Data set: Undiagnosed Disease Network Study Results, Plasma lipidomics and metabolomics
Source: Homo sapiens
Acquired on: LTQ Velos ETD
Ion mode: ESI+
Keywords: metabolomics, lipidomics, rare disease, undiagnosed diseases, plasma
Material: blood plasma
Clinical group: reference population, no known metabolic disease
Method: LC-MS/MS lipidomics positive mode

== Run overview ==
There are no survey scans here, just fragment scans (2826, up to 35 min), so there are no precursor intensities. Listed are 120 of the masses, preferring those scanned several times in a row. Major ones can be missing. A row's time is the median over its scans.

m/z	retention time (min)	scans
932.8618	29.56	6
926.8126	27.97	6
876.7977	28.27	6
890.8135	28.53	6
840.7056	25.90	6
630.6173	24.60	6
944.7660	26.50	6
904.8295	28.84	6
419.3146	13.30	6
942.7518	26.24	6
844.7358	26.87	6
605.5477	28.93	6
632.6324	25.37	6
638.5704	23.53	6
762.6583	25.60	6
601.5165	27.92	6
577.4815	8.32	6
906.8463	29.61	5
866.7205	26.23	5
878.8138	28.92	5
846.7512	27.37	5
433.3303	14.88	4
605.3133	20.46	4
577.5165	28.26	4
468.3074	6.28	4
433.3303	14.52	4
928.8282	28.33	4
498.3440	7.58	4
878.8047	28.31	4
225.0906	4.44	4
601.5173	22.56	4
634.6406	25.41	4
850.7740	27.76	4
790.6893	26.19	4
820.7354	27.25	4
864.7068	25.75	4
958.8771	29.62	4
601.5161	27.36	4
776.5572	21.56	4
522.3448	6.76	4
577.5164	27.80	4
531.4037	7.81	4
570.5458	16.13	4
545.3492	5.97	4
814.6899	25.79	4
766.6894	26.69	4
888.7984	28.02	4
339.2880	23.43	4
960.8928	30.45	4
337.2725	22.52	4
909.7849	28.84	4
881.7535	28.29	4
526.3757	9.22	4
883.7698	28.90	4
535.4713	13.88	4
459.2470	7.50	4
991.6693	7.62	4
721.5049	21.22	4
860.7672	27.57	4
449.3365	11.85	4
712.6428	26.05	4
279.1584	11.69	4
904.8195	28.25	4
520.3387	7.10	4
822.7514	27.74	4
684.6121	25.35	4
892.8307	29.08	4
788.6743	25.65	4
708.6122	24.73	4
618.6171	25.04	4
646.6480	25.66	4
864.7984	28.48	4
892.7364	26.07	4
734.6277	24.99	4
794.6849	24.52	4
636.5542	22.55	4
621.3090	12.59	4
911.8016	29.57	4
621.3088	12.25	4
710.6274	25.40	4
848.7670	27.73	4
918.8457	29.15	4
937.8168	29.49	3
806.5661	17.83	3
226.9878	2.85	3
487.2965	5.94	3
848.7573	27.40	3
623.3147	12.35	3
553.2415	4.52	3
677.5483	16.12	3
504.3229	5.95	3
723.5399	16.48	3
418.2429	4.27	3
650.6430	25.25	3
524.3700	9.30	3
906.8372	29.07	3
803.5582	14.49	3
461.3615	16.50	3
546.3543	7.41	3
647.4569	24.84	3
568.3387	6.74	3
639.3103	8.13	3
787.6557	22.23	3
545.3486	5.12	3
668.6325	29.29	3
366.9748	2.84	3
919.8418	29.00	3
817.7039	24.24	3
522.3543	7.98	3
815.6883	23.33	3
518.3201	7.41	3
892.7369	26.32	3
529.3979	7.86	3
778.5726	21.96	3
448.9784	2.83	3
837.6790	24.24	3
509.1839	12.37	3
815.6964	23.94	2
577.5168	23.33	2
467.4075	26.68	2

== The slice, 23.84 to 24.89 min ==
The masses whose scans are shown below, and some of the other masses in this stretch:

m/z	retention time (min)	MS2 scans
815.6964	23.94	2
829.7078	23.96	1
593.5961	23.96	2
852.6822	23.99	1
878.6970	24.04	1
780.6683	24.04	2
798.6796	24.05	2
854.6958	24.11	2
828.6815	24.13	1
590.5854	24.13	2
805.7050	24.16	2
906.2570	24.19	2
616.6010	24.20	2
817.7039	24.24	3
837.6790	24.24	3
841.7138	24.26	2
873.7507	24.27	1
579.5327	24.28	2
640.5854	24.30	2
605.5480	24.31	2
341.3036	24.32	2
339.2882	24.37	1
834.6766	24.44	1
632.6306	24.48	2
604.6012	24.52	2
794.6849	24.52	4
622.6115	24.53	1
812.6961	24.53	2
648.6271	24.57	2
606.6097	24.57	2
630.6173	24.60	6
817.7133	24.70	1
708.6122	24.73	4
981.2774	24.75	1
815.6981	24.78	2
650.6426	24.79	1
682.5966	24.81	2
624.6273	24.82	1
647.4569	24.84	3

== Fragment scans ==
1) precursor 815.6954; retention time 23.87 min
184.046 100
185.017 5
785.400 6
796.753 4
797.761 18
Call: Ion formula C47H96N2O6P+; adduct and structure open. This scan alone may not settle the call.

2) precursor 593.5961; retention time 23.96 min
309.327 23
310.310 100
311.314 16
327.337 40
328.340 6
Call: [M+H]+ of C38H76N2O2; probably CCCCCCCCCCCCCCCCCC(=O)NCCNC(=O)CCCCCCCCCCCCCCCCC or a near isomer. Class: Fatty Acyls.
Fragment ions:
309.327 C20H41N2+
310.310 C20H40NO+
327.337 C20H43N2O+

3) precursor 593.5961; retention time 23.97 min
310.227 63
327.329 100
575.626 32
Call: Ion formula probably C38H77N2O2+. Some main peaks are unassigned, so the spectrum may be mixed.

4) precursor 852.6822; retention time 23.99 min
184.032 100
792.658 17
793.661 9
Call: Ion formula probably C50H95NO7P+.

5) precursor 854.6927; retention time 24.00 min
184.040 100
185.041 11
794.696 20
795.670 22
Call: Ion formula probably C50H97NO7P+. This scan alone may not settle the call.
Fragment ions:
184.040 C11H6NO2+

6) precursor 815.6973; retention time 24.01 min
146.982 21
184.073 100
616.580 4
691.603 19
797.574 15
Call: Likely formula C47H95N2O6P ([M+H]+, ion C47H96N2O6P+). Class: Sphingolipids. This scan alone may not settle the call.
Fragment ions:
184.073 C5H15NO4P+
616.580 C37H79NO3P+

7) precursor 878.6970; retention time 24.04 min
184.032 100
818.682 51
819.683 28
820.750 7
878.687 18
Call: Ion formula probably C52H97NO7P+. This scan alone may not settle the call.

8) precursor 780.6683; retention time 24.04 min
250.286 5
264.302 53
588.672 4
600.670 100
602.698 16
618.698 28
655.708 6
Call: Ion formula C47H90NO7+; adduct and structure open. This scan alone may not settle the call.

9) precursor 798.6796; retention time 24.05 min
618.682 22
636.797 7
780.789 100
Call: Ion formula C47H92NO8+; adduct and structure open. This scan alone may not settle the call. Some main peaks are unassigned, so the spectrum may be mixed.

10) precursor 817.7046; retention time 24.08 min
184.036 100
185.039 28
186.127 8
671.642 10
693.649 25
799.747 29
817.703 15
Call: A weak lead: SM 42:1;O2, C47H95N2O6P, [M+H]+. The selected precursor is its M+2 isotope peak.

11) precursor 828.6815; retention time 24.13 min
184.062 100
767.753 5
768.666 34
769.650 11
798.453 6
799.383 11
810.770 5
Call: Ion formula C48H95NO7P+; adduct and structure open. This scan alone may not settle the call.

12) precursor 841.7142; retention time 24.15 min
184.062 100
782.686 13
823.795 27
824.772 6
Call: Probably SM 44:2;O2, C49H97N2O6P, as [M+H]+. This scan alone may not settle the call.
Fragment ions:
184.062 C11H8N2O+•

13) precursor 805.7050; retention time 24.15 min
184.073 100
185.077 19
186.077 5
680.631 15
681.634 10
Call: A weak lead: SM 41:0;O2, C46H95N2O6P, [M+H]+. The selected precursor is its M+2 isotope peak.

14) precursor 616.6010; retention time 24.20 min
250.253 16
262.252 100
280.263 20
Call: Ion formula C41H78NO2+; adduct and structure open. Class: Fatty Acyls.
Fragment ions:
250.253 C17H32N+
262.252 C18H32N+
280.263 C18H34NO+

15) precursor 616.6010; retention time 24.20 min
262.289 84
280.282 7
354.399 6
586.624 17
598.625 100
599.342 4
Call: Likely inorganic or metal-containing ion.

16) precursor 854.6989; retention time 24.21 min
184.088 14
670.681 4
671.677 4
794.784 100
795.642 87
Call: Ion formula probably C50H97NO7P+. This scan alone may not settle the call. Some main peaks are unassigned, so the spectrum may be mixed.

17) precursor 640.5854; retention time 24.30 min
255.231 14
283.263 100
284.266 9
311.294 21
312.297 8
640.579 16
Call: Ion formula probably C39H78NO5+.
Fragment ions:
255.231 C16H31O2+
283.263 C18H35O2+
311.294 C20H39O2+
640.579 precursor

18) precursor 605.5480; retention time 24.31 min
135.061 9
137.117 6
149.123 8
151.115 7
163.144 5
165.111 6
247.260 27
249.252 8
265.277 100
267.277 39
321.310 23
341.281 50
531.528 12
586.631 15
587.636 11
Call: Ion formula C39H73O4+; adduct and structure open. This scan alone may not settle the call.

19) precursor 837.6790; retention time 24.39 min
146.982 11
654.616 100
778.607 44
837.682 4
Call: Probably SM 42:1;O2, C47H95N2O6P, as [M+Na]+.
Fragment ions:
146.982 C2H5NaO4P+
778.607 C44H86NNaO6P+
837.682 precursor

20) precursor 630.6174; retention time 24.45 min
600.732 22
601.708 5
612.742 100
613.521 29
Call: Likely inorganic or metal-containing ion.

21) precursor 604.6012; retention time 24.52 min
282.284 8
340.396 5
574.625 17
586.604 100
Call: Likely inorganic or metal-containing ion.

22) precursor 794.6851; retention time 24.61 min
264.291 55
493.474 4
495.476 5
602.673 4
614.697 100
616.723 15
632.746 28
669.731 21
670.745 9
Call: Ion formula C48H92NO7+; adduct and structure open. This scan alone may not settle the call. Some main peaks are unassigned, so the spectrum may be mixed.

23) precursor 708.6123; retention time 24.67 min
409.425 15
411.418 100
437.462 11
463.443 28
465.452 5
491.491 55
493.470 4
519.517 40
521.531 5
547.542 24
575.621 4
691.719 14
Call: Ion formula C43H82NO6+; adduct and structure open. This scan alone may not settle the call.

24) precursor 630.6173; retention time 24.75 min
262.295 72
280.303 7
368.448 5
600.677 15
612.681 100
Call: Ion formula C42H80NO2+; adduct and structure open. This scan alone may not settle the call. Some main peaks are unassigned, so the spectrum may be mixed.

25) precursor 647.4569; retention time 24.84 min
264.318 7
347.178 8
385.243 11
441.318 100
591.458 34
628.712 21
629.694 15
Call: Ion formula C42H64O3P+; adduct and structure open. This scan alone may not settle the call.

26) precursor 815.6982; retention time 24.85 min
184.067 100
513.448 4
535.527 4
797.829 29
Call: Ion formula probably C47H96N2O6P+. Some main peaks are unassigned, so the spectrum may be mixed.

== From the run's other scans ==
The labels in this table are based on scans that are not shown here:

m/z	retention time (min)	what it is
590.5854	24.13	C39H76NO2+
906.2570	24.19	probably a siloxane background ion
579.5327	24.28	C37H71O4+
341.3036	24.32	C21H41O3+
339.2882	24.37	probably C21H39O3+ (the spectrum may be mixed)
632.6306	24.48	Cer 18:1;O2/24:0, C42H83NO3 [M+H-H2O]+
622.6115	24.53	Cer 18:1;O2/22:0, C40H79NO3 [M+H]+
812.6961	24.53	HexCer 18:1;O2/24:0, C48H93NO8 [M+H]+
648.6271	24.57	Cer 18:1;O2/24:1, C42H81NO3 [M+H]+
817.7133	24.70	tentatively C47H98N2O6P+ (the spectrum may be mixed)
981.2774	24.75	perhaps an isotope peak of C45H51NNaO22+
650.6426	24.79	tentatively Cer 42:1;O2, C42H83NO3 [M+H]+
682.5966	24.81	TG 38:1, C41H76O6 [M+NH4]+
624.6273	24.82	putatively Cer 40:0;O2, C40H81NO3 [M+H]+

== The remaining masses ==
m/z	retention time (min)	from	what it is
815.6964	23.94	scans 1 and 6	probably C47H95N2O6P [M+H]+
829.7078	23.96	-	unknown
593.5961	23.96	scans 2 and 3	likely CCCCCCCCCCCCCCCCCC(=O)NCCNC(=O)CCCCCCCCCCCCCCCCC or an isomer, C38H76N2O2 [M+H]+, usually a lab contaminant
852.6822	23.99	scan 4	tentatively C50H95NO7P+
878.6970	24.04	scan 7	tentatively C52H97NO7P+
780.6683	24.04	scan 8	probably C47H90NO7+
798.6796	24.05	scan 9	probably C47H92NO8+ (the spectrum may be mixed)
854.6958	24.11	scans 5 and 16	tentatively C50H97NO7P+
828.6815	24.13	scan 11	probably C48H95NO7P+
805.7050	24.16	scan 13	perhaps an isotope peak of C46H96N2O6P+
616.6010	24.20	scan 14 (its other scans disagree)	C41H78NO2+
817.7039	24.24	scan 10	perhaps an isotope peak of C47H96N2O6P+
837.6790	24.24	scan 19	likely SM 42:1;O2, C47H95N2O6P [M+Na]+
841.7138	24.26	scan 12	likely SM 44:2;O2, C49H97N2O6P [M+H]+
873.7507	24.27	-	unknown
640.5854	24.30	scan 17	tentatively C39H78NO5+
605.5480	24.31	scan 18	probably C39H73O4+
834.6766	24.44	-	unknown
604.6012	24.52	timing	probably [M+H-H2O]+ of the molecule that gives 622.6115 (Cer 18:1;O2/22:0)
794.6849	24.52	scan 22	probably C48H92NO7+ (the spectrum may be mixed)
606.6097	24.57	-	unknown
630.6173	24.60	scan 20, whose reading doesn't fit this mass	unknown
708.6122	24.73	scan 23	probably C43H82NO6+
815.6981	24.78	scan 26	tentatively C47H96N2O6P+ (the spectrum may be mixed)
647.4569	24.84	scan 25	probably C42H64O3P+

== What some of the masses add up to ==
- At 24.53 min, 2 masses probably come from one molecule, Cer 18:1;O2/22:0 (C40H79NO3): 622.6115 [M+H]+ and 604.6012 [M+H-H2O]+.